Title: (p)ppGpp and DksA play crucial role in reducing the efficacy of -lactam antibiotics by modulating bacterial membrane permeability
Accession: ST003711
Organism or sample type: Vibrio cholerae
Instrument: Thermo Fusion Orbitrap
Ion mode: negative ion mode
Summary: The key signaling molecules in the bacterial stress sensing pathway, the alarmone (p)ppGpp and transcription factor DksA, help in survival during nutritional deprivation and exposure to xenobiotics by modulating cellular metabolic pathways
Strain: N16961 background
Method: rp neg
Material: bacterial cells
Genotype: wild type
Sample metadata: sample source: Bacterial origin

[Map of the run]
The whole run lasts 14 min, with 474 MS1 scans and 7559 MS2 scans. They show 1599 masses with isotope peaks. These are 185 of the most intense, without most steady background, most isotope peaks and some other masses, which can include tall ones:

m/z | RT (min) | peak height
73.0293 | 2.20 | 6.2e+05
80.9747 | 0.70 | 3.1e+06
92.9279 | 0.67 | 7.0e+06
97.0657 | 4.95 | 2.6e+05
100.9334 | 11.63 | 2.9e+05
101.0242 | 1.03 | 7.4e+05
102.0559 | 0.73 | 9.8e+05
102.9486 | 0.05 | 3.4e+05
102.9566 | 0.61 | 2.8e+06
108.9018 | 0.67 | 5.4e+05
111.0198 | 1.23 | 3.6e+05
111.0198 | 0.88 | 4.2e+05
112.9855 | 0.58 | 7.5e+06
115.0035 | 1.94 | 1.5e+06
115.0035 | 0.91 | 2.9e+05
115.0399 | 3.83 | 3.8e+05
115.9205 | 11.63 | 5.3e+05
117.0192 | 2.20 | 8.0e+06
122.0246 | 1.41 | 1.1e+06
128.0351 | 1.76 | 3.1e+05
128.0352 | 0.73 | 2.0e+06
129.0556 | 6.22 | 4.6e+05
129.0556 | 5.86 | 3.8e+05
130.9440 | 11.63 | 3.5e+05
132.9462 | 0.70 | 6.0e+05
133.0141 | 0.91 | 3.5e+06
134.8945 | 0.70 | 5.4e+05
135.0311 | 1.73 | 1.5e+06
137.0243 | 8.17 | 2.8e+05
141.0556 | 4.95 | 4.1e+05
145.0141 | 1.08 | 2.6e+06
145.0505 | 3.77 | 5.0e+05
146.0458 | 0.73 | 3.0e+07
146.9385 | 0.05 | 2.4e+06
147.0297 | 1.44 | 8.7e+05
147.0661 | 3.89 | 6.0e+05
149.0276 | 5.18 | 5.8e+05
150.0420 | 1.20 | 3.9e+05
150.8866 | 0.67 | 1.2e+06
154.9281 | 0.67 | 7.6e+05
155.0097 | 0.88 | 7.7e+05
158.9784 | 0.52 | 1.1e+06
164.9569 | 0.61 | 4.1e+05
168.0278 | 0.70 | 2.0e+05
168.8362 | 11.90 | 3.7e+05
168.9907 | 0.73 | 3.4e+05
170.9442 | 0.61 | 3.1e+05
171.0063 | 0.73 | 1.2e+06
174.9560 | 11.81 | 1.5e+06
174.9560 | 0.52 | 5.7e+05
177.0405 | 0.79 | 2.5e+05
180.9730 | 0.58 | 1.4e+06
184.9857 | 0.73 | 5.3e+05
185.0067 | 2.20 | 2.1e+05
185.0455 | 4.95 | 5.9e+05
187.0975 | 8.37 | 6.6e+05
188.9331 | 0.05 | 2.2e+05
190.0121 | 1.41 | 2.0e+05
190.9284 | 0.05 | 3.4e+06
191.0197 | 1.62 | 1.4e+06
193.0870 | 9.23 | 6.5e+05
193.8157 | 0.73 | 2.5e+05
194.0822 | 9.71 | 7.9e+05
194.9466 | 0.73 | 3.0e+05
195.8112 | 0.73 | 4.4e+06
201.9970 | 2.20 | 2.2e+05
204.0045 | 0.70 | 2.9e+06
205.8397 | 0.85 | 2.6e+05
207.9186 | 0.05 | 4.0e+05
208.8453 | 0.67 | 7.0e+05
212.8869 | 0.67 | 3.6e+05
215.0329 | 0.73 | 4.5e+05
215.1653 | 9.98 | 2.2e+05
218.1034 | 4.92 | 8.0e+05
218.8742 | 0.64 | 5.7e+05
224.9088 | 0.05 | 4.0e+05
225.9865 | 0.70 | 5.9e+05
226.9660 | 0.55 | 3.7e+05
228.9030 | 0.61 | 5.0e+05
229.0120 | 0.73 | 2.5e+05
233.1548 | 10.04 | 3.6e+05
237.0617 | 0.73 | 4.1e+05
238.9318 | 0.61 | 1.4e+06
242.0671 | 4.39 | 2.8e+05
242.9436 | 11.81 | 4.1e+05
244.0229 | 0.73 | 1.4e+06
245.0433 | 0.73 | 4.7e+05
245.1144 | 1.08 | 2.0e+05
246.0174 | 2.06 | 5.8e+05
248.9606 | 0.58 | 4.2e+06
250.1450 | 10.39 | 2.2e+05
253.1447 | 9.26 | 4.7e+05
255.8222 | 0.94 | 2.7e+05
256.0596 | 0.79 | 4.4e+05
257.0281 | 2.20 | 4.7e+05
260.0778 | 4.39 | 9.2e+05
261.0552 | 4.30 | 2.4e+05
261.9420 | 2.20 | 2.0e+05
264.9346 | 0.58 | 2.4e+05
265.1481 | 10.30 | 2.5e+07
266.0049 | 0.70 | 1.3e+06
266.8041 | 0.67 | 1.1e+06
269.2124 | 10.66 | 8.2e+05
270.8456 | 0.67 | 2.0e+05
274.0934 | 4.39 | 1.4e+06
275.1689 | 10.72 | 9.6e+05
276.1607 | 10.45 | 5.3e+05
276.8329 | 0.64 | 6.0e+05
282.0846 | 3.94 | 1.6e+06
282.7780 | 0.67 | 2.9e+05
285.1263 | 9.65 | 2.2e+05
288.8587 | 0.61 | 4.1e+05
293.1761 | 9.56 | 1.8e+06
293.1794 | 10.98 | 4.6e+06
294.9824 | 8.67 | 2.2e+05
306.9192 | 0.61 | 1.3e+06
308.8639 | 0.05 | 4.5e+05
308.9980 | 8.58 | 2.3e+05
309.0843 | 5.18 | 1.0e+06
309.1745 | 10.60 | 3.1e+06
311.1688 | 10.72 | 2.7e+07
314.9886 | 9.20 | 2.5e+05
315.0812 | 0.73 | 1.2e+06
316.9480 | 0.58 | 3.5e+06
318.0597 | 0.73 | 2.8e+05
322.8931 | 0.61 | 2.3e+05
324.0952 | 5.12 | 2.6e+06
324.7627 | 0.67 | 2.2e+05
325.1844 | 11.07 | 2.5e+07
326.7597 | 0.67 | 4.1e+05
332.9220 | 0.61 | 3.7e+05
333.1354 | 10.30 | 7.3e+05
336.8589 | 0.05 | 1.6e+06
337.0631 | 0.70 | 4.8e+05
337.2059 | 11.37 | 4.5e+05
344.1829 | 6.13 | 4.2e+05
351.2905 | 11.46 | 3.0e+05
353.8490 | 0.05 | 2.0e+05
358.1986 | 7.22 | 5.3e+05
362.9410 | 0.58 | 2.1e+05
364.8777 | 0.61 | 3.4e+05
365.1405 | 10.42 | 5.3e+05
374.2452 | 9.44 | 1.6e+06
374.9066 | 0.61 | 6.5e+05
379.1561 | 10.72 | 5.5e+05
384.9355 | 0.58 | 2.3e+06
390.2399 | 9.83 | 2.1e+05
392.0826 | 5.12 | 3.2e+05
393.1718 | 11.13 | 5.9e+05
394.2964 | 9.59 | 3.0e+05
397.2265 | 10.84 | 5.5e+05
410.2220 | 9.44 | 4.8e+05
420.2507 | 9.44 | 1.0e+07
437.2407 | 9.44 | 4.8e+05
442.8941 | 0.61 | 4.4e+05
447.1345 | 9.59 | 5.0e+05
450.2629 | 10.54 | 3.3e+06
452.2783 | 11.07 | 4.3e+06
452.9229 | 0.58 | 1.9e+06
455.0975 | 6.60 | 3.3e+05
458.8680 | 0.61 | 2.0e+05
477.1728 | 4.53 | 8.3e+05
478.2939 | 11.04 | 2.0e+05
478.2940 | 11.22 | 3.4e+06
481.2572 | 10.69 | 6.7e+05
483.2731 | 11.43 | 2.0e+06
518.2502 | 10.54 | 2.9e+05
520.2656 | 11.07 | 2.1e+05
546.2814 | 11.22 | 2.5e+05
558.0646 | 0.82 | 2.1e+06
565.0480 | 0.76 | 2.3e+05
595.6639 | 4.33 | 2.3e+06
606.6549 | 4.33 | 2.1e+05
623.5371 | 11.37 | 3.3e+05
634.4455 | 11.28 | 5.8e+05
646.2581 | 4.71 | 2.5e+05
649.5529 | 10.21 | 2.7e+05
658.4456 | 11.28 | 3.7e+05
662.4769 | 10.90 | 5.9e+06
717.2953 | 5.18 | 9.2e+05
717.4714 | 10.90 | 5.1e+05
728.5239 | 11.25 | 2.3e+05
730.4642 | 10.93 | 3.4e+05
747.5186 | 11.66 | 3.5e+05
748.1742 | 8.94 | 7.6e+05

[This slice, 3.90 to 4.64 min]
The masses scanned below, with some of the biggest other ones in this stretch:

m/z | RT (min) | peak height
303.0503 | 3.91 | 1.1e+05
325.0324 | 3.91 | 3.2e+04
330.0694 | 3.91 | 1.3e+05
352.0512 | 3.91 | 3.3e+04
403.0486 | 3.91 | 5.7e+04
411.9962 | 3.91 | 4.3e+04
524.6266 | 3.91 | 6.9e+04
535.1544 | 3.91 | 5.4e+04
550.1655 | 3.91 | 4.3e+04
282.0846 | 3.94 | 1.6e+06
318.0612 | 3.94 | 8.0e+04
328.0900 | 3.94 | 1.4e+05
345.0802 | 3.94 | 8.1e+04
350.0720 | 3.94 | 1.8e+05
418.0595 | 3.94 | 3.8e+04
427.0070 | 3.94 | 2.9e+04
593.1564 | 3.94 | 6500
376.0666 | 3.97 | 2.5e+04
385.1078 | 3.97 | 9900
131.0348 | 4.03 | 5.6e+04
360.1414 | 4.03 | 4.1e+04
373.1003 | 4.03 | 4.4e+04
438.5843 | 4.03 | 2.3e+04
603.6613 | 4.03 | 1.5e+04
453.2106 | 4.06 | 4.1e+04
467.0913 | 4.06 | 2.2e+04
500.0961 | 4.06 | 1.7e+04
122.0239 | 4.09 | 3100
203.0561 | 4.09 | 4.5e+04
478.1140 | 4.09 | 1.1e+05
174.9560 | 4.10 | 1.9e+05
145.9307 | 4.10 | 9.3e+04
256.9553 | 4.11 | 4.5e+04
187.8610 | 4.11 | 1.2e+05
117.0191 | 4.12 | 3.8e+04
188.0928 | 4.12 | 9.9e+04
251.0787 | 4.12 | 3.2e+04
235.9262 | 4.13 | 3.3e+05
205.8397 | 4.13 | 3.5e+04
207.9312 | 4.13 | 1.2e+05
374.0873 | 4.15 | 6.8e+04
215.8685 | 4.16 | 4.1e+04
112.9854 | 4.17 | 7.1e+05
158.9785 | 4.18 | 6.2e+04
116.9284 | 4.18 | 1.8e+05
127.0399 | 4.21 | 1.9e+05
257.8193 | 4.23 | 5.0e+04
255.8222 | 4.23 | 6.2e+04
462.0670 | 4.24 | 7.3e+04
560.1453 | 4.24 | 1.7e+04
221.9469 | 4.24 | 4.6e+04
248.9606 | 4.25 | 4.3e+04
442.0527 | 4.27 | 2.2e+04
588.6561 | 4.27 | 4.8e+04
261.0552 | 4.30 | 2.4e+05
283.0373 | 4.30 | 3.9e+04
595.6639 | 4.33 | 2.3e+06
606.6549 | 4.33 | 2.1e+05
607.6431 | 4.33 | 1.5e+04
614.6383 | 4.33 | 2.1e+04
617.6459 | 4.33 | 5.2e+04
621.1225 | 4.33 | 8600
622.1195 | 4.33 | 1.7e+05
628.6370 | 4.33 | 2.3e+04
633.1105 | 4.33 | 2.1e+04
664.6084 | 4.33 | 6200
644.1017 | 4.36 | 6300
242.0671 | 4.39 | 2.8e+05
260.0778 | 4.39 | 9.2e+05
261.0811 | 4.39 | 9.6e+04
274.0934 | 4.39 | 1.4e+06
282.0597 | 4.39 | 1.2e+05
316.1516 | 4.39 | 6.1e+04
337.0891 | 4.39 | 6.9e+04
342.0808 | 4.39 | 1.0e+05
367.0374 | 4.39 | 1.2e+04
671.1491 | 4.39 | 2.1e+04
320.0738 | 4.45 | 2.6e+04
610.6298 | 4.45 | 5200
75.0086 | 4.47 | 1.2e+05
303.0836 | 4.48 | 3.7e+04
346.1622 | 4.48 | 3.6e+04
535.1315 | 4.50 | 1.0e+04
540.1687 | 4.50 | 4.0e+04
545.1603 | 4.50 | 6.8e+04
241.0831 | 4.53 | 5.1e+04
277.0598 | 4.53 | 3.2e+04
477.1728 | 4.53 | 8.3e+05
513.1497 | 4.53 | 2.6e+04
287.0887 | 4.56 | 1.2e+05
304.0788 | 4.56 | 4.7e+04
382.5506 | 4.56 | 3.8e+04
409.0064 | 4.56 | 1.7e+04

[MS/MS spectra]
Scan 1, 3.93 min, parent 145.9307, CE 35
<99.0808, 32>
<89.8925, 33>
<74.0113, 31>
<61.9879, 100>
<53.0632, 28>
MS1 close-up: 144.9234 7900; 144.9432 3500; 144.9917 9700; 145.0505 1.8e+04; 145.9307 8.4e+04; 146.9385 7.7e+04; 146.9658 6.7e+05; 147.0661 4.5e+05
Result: Reads as inorganic or metal-containing ion. This scan alone may not settle the call. Confidence 0.78.

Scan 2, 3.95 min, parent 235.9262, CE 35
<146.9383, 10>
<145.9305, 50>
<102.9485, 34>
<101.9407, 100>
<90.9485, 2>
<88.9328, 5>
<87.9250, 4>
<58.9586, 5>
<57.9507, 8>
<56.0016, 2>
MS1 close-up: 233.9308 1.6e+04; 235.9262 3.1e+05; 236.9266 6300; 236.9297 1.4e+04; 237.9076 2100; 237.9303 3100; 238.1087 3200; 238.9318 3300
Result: Reads as inorganic or metal-containing ion. Confidence 0.80.

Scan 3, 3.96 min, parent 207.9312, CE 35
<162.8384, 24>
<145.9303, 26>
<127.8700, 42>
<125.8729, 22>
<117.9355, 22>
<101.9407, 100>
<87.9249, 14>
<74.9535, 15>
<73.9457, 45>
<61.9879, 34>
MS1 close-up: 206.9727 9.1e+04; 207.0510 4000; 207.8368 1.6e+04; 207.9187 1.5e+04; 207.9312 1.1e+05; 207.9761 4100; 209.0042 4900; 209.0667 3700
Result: Reads as inorganic or metal-containing ion. Confidence 0.80.

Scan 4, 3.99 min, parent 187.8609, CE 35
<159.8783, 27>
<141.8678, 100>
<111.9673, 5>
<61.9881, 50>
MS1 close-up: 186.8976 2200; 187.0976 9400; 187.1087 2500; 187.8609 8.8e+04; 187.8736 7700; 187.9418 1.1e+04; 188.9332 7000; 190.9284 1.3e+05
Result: Reads as inorganic or metal-containing ion. This scan alone may not settle the call. Confidence 0.78.

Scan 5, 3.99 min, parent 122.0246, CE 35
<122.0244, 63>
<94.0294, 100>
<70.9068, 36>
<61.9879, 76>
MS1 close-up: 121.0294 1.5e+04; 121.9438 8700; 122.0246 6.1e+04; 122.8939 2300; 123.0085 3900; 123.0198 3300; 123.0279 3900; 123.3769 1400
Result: Ion formula C6H4NO2-; adduct and structure open.

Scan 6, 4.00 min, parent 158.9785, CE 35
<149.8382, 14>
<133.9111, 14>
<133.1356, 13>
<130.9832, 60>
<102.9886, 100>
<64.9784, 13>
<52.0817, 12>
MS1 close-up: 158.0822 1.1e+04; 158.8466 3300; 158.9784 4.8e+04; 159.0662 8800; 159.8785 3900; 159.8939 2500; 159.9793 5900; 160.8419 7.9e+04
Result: Likely magnesium adduct ion: MgC3H3O6-. This scan alone may not settle the call. Confidence 0.84.

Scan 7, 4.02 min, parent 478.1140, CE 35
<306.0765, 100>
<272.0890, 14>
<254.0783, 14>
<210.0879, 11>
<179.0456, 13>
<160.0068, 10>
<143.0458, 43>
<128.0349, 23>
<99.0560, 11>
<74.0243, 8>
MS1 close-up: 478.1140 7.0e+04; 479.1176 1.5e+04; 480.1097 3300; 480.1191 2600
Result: Tentative formulas, best first: C17H24N3O11S-, score 0.28.

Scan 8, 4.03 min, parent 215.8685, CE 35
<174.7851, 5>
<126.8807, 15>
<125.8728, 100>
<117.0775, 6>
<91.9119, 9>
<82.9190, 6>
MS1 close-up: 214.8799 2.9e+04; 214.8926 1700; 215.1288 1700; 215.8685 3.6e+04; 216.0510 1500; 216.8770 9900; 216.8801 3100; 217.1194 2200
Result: Reads as inorganic or metal-containing ion. Confidence 0.80.

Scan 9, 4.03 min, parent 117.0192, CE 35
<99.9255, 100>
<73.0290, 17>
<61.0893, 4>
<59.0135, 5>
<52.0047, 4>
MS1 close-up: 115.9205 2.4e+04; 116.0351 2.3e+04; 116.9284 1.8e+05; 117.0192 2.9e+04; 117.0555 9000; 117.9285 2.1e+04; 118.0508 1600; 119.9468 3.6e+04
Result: Ion formula C4H5O4-; adduct and structure open. Much of the strong signal is not assigned to this ion. The spectrum may be mixed.

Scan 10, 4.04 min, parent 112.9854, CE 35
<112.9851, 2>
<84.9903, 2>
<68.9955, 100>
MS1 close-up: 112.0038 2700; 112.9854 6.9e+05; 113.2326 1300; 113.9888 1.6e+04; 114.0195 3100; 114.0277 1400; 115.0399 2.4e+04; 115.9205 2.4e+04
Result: Tentatively Trifluoroacetic acid, O=C(O)C(F)(F)F (C2HF3O2, [M-H]-). Confidence 0.51.
Peak assignments:
- 112.9851: C2F3O2- precursor
- 68.9955: CF3-
Structure candidates for C2HF3O2 [M-H]-, most likely first:
- 0.51 Trifluoroacetic acid, O=C(O)C(F)(F)F
- 0.49 not listed

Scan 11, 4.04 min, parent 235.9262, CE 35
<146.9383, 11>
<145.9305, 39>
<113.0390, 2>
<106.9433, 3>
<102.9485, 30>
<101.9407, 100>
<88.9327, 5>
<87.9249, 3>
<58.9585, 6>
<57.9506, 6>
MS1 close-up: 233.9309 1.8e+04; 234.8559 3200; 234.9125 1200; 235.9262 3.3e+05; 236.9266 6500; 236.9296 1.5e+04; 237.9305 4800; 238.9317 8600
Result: Reads as inorganic or metal-containing ion. Confidence 0.80.

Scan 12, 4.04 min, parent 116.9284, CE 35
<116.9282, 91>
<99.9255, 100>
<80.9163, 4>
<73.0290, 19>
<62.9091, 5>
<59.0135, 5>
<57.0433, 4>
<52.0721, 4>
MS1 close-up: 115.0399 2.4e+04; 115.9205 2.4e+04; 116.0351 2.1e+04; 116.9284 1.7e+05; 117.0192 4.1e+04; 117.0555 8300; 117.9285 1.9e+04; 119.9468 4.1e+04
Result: Unassigned.

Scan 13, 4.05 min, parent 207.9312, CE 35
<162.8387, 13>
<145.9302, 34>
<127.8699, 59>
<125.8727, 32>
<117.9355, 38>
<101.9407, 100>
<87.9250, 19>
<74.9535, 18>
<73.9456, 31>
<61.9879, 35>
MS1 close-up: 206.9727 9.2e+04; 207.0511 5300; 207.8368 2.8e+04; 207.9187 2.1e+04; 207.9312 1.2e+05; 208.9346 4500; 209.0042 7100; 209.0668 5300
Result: Reads as inorganic or metal-containing ion. Confidence 0.80.

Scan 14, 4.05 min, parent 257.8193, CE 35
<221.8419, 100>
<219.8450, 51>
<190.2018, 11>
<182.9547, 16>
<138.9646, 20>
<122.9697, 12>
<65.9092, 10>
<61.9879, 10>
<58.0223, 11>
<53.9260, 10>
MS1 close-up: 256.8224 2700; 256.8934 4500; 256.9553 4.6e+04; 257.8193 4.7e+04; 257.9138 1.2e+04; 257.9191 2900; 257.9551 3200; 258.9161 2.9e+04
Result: Reads as inorganic or metal-containing ion. Confidence 0.80.

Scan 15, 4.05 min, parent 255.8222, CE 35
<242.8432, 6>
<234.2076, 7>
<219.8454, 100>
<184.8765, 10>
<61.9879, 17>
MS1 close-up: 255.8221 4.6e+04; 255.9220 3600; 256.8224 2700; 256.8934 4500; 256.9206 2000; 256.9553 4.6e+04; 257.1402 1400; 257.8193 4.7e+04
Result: Reads as inorganic or metal-containing ion. This scan alone may not settle the call. Confidence 0.78.

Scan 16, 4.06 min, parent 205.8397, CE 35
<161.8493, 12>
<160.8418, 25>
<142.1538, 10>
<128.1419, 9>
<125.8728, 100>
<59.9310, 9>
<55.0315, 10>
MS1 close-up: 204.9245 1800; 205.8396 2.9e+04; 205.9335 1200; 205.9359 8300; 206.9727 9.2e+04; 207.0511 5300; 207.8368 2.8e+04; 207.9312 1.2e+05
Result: Reads as inorganic or metal-containing ion. Confidence 0.80.

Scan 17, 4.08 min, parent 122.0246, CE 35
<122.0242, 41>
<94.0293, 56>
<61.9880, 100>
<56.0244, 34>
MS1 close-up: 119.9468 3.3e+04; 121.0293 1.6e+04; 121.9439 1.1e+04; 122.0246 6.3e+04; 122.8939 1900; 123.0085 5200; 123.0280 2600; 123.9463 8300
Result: Ion formula probably C6H4NO2-. This scan alone may not settle the call. Much of the strong signal is not assigned to this ion.

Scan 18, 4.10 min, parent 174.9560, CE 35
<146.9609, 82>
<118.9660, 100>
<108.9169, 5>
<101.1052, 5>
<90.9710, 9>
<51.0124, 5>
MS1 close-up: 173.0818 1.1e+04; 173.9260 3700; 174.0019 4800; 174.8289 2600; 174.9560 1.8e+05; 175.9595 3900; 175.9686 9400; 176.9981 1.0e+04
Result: Likely calcium adduct ion: CaC3H3O6-. Confidence 0.89.

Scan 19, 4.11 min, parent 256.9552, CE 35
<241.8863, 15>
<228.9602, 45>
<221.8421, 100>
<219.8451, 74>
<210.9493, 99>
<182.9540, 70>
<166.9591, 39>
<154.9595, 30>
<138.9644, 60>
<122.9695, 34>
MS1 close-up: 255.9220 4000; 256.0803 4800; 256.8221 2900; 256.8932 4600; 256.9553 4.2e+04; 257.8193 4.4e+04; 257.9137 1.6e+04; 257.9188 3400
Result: Reads as inorganic or metal-containing ion. Confidence 0.80.

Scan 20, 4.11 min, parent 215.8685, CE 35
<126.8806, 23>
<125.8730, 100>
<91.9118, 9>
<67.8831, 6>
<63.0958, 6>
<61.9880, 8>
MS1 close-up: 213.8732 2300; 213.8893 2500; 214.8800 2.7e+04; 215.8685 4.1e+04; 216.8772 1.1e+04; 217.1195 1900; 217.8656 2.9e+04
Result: Reads as inorganic or metal-containing ion. Confidence 0.80.

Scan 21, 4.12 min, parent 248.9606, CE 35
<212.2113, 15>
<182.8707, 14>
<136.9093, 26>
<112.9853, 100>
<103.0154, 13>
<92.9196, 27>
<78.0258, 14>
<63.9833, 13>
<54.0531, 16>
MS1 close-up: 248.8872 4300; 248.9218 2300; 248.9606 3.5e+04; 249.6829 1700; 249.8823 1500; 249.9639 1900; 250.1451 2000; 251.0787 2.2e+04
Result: Reads as inorganic or metal-containing ion. This scan alone may not settle the call. Confidence 0.78.

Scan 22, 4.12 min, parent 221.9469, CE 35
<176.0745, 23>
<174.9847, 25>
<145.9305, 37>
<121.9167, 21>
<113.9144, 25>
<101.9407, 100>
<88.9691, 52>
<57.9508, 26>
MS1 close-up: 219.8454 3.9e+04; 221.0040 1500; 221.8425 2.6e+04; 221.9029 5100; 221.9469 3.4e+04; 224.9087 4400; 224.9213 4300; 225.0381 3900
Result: Reads as inorganic or metal-containing ion. Confidence 0.80.

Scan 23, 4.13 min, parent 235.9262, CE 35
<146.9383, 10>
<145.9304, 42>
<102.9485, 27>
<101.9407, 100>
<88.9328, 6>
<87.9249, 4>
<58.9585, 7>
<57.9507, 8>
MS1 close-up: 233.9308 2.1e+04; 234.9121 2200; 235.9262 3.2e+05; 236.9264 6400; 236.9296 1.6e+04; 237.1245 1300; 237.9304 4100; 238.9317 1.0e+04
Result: Reads as inorganic or metal-containing ion. Confidence 0.80.

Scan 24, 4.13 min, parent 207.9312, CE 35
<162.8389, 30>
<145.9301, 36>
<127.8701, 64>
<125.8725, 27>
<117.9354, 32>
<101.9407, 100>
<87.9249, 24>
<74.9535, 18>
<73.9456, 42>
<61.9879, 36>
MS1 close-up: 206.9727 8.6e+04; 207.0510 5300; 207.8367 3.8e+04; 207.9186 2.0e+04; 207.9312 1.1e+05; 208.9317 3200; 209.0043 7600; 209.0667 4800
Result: Reads as inorganic or metal-containing ion. Confidence 0.80.

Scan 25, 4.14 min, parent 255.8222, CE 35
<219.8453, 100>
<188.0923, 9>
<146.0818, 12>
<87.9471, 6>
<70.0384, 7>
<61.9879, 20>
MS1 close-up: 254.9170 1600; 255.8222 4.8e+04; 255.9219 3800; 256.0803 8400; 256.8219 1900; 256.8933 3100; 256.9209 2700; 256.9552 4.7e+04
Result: Reads as inorganic or metal-containing ion. This scan alone may not settle the call. Confidence 0.78.

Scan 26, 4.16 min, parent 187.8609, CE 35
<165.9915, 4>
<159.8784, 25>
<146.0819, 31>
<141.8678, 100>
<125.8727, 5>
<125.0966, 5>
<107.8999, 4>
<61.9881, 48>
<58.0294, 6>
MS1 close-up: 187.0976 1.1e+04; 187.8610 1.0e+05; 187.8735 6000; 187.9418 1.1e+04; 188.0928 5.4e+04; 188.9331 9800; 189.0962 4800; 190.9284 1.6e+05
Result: Reads as inorganic or metal-containing ion. This scan alone may not settle the call. Confidence 0.78.

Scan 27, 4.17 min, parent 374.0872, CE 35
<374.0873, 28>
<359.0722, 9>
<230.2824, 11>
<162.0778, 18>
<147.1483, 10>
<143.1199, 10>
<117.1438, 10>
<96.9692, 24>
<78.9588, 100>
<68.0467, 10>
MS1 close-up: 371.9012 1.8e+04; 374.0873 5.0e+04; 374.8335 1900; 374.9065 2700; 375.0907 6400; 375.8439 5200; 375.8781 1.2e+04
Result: Likely formula C12H18N5O7P ([M-H]-, ion C12H17N5O7P-). Confidence 0.96. Class: Purine nucleotides.
Peak assignments:
- 374.0873: C12H17N5O7P- precursor
- 96.9692: H2O4P-
- 78.9588: O3P-
Structure candidates for C12H18N5O7P [M-H]-, most likely first:
- 0.14 CCNc1ncnc2c1ncn2C1OC(COP(=O)(O)O)C(O)C1O (in silico)
- 0.08 CN(C)c1ncnc2c1ncn2C1OC(CO)C(OP(=O)(O)O)C1O
- 0.07 N(6),N(6)-dimethyl-AMP, CN(C)c1ncnc2c1ncn2C1OC(COP(=O)(O)O)C(O)C1O
- 0.71 not listed

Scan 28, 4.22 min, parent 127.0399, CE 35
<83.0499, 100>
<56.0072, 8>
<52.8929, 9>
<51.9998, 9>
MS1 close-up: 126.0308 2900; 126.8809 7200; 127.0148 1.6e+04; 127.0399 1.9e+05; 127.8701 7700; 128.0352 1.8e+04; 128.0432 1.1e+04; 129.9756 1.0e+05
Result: Ion formula C6H7O3-; adduct and structure open. Confidence 0.92.
Peak assignments:
- 83.0499: C5H7O-

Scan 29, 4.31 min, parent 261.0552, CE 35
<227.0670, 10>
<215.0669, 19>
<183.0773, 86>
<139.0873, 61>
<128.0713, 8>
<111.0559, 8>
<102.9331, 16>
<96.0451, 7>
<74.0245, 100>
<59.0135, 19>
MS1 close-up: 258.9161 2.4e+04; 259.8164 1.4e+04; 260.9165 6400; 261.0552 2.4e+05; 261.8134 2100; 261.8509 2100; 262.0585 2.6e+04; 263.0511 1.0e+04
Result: Likely formula C9H14N2O5S ([M-H]-, ion C9H13N2O5S-). Confidence 0.99.
Peak assignments:
- 227.0670: C9H11N2O5-
- 215.0669: C8H11N2O5-
- 183.0773: C8H11N2O3-
- 139.0873: C7H11N2O-
- 128.0713: C6H10NO2-
- 111.0559: C5H7N2O-
- 96.0451: C5H6NO-
- 74.0245: C2H4NO2-
- 59.0135: C2H3O2-
Structure candidates for C9H14N2O5S [M-H]-, most likely first:
- 0.14 O=C(O)CNC(=O)C1CCSCC(C(=O)O)N1 (in silico)
- 0.03 2-(1,3-thiazolidine-4-carbonylamino)pentanedioic acid, O=C(O)CCC(NC(=O)C1CSCN1)C(=O)O
- 0.83 not listed

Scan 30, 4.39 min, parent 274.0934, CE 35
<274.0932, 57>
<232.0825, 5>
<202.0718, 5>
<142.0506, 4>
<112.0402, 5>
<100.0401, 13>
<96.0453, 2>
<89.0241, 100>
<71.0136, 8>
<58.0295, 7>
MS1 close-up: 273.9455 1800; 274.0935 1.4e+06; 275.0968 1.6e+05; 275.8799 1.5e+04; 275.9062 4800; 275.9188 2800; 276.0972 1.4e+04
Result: Ion formula C11H16NO7-; adduct and structure open. Confidence 1.00.
Peak assignments:
- 274.0932: C11H16NO7- precursor
- 232.0825: C9H14NO6-
- 202.0718: C8H12NO5-
- 112.0402: C5H6NO2-
- 100.0401: C4H6NO2-
- 89.0241: C3H5O3-
- 71.0136: C3H3O2-
- 58.0295: C2H4NO-

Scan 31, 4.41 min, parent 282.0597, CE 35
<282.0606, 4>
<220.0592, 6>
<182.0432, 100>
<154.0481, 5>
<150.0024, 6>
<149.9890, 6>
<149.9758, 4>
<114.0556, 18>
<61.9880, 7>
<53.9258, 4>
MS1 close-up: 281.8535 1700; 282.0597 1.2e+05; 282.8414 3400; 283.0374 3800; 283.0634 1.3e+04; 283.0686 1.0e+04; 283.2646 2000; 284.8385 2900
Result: Tentatively 2-(3-carboxypropanoylamino)hexanedioic acid, O=C(O)CCCC(NC(=O)CCC(=O)O)C(=O)O (C10H15NO7, [M+Na-2H]-). This ion alone may not settle the call. Confidence 0.66.
Peak assignments:
- 282.0606: C10H13NNaO7- precursor
- 220.0592: C9H11NNaO4-
- 182.0432: C6H9NNaO4-
- 154.0481: C5H9NNaO3-
- 150.0024: CH5NNaO6-
- 114.0556: C5H8NO2-

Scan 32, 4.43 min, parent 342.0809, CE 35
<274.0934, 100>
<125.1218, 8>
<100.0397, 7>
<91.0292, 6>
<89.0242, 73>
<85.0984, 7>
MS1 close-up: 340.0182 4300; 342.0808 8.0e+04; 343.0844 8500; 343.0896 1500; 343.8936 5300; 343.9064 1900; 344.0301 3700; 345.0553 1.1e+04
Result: Appears at about the same time as scan 31, and the two masses fit one molecule, C10H15NO7, as [M+Na-2H]- there and [M-H+CH3COONa]- here. The ion is then C12H17NNaO9-.
Peak assignments:
- 274.0934: C11H16NO7-
- 100.0397: C4H6NO2-
- 89.0242: C3H5O3-

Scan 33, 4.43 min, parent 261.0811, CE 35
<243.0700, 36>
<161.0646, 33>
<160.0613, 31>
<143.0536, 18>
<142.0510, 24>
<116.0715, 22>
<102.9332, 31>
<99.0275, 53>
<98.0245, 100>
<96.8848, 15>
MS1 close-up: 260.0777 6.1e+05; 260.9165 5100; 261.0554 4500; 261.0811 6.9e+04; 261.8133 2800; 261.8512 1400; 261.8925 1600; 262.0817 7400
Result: Ion formula C10H14NO7-; adduct and structure open. The selected precursor is its M+1 isotope peak.

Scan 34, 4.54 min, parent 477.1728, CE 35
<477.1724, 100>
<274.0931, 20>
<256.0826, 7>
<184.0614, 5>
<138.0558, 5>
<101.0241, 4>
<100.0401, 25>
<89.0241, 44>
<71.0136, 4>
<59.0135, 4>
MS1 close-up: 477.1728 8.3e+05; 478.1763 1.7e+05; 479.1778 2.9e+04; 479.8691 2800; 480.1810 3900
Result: Ion formula C19H29N2O12-; adduct and structure open. Confidence 0.99.
Peak assignments:
- 477.1724: C19H29N2O12- precursor
- 274.0931: C11H16NO7-
- 256.0826: C11H14NO6-
- 184.0614: C8H10NO4-
- 138.0558: C7H8NO2-
- 101.0241: C4H5O3-
- 100.0401: C4H6NO2-
- 89.0241: C3H5O3-
- 71.0136: C3H3O2-
- 59.0135: C2H3O2-

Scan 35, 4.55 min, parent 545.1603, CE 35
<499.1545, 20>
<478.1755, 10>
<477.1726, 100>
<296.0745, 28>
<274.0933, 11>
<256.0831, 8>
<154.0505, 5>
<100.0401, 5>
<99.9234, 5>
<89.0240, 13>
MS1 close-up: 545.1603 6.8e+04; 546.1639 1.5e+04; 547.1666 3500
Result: Elutes with scan 34, and together they fit one molecule, C19H30N2O12, as [M-H]- there and [M-H+HCOONa]- here. That would make the ion C20H30N2NaO14-.
Peak assignments:
- 499.1545: C19H28N2NaO12-
- 477.1726: C19H29N2O12-
- 296.0745: C11H15NNaO7-
- 274.0933: C11H16NO7-
- 256.0831: C11H14NO6-
- 154.0505: C7H8NO3-
- 100.0401: C4H6NO2-
- 89.0240: C3H5O3-

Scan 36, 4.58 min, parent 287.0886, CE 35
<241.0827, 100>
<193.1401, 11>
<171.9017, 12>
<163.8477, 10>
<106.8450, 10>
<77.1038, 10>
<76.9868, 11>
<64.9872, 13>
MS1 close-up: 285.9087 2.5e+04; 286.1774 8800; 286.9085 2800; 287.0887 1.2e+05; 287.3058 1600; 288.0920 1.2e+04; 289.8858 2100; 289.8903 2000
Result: Ion formula C11H15N2O7-; adduct and structure open. Confidence 0.96.
Peak assignments:
- 241.0827: C10H13N2O5-

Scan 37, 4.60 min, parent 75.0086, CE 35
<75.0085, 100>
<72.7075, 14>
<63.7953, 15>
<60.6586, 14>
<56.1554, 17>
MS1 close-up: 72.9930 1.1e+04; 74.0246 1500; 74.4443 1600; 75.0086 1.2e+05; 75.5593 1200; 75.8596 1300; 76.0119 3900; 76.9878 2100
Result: Ion formula C2H3O3-; adduct and structure open. This scan alone may not settle the call.

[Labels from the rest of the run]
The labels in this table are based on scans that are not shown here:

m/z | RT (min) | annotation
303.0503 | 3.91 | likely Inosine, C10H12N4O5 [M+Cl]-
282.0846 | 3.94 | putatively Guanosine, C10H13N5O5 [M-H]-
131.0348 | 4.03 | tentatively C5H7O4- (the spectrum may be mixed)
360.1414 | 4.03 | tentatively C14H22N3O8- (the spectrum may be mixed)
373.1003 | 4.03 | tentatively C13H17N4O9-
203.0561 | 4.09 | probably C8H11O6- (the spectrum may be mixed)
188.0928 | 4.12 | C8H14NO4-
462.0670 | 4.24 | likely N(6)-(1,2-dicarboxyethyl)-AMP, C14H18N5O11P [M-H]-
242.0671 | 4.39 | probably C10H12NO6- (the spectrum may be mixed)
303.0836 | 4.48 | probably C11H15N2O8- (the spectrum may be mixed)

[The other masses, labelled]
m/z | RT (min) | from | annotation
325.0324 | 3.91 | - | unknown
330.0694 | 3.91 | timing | probably [M+NO3]- of the molecule that gives 303.0503 (likely Inosine)
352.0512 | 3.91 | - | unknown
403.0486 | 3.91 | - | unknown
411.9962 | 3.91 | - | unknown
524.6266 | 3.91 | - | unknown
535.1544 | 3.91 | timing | probably [2M-H]- of the molecule that gives 303.0503 (likely Inosine)
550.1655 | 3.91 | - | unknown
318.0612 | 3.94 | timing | probably [M+Cl]- of the molecule that gives 282.0846 (putatively Guanosine)
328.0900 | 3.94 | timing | probably [M+HCOO]- of the molecule that gives 282.0846 (putatively Guanosine)
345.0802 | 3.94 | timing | probably [M+NO3]- of the molecule that gives 282.0846 (putatively Guanosine)
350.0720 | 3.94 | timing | probably [M-H+HCOONa]- of the molecule that gives 282.0846 (putatively Guanosine)
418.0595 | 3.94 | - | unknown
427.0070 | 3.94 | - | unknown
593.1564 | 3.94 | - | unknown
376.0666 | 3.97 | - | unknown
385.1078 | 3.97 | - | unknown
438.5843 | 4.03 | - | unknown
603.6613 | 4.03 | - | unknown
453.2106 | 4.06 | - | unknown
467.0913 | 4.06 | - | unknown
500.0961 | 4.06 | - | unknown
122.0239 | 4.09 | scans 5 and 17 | probably C6H4NO2-
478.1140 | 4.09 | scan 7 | unknown
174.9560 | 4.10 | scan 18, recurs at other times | probably a calcium adduct ion (perhaps background, or a peak's tail)
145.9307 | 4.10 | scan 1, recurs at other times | probably an inorganic or metal-containing ion (perhaps background, or a peak's tail)
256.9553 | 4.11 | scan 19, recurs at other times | probably an inorganic or metal-containing ion (perhaps background, or a peak's tail)
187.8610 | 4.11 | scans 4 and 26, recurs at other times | probably an inorganic or metal-containing ion (perhaps background, or a peak's tail)
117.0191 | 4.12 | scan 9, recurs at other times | probably C4H5O4- (the spectrum may be mixed) (perhaps background, or a peak's tail)
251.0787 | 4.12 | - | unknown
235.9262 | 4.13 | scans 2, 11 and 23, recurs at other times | probably an inorganic or metal-containing ion (perhaps background, or a peak's tail)
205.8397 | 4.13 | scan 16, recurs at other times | probably an inorganic or metal-containing ion (perhaps background, or a peak's tail)
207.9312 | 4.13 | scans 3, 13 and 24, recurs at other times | probably an inorganic or metal-containing ion (perhaps background, or a peak's tail)
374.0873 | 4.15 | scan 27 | probably C12H18N5O7P [M-H]-
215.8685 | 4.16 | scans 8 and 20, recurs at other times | probably an inorganic or metal-containing ion (perhaps background, or a peak's tail)
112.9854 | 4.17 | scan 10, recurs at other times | tentatively Trifluoroacetic acid, C2HF3O2 [M-H]-, usually a lab contaminant (perhaps background, or a peak's tail)
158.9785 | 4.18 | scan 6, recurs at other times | probably a magnesium adduct ion (perhaps background, or a peak's tail)
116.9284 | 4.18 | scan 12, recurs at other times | unknown (perhaps background, or a peak's tail)
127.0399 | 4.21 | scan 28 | C6H7O3-
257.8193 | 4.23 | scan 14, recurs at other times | probably an inorganic or metal-containing ion (perhaps background, or a peak's tail)
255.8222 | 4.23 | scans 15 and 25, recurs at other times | probably an inorganic or metal-containing ion (perhaps background, or a peak's tail)
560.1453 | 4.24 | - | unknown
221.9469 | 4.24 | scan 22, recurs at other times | probably an inorganic or metal-containing ion (perhaps background, or a peak's tail)
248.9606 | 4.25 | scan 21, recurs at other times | probably an inorganic or metal-containing ion (perhaps background, or a peak's tail)
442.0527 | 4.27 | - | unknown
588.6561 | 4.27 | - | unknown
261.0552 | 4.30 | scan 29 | probably C9H14N2O5S [M-H]-
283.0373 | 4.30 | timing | probably [M+Na-2H]- of the molecule that gives 261.0552 (C9H14N2O5S)
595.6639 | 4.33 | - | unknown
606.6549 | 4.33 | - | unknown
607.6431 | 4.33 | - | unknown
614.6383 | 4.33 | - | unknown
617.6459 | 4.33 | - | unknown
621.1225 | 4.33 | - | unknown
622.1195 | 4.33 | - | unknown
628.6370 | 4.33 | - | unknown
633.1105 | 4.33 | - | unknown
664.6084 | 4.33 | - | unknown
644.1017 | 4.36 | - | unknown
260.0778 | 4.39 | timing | probably [M-H]- of the molecule that gives 282.0597 (tentatively 2-(3-carboxypropanoylamino)hexanedioic acid)
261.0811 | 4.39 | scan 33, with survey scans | probably an isotope peak of 260.0778
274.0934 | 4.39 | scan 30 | C11H16NO7-
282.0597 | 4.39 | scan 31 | tentatively 2-(3-carboxypropanoylamino)hexanedioic acid, C10H15NO7 [M+Na-2H]-
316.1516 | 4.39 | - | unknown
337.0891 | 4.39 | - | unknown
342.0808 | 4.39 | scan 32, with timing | probably [M-H+CH3COONa]- of the molecule that gives 282.0597 (tentatively 2-(3-carboxypropanoylamino)hexanedioic acid)
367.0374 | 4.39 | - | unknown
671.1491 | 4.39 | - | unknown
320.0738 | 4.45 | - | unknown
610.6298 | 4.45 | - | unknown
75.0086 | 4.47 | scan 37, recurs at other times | probably C2H3O3- (perhaps background, or a peak's tail)
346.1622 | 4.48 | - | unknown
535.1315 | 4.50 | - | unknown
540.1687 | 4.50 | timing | probably [M+NO3]- of the molecule that gives 477.1728 (C19H30N2O12)
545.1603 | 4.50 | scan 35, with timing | probably [M-H+HCOONa]- of the molecule that gives 477.1728 (C19H30N2O12)
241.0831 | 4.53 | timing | probably [M-H]- of the molecule that gives 287.0887 (C10H14N2O5)
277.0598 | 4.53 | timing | probably [M+Cl]- of the molecule that gives 287.0887 (C10H14N2O5)
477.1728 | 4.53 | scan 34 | C19H29N2O12-, which with 513.1497, 540.1687 and 545.1603 fits [M-H]- of C19H30N2O12
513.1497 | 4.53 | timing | probably [M+Cl]- of the molecule that gives 477.1728 (C19H30N2O12)
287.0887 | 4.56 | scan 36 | C11H15N2O7-, which with 241.0831, 277.0598 and 304.0788 fits [M+HCOO]- of C10H14N2O5
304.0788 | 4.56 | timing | probably [M+NO3]- of the molecule that gives 287.0887 (C10H14N2O5)
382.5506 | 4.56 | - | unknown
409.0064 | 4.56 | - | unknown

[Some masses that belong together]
- At 3.91 min, 3 masses probably come from one molecule, likely Inosine (C10H12N4O5): 303.0503 [M+Cl]-, 330.0694 [M+NO3]- and 535.1544 [2M-H]-.
- At 3.94 min, 5 masses probably come from one molecule, putatively Guanosine (C10H13N5O5): 282.0846 [M-H]-, 328.0900 [M+HCOO]-, 318.0612 [M+Cl]-, 345.0802 [M+NO3]- and 350.0720 [M-H+HCOONa]-.
- At 4.30 min, 2 masses probably come from one molecule, C9H14N2O5S: 261.0552 [M-H]- and 283.0373 [M+Na-2H]-.
- At 4.39 min, 3 masses probably come from one molecule, tentatively 2-(3-carboxypropanoylamino)hexanedioic acid (C10H15NO7): 282.0597 [M+Na-2H]-, 260.0778 [M-H]- and 342.0808 [M-H+CH3COONa]-.
- At 4.53 min, 4 masses probably come from one molecule, C19H30N2O12: 477.1728 [M-H]-, 513.1497 [M+Cl]-, 540.1687 [M+NO3]- and 545.1603 [M-H+HCOONa]-.
- At 4.56 min, 4 masses probably come from one molecule, C10H14N2O5: 287.0887 [M+HCOO]-, 241.0831 [M-H]-, 277.0598 [M+Cl]- and 304.0788 [M+NO3]-.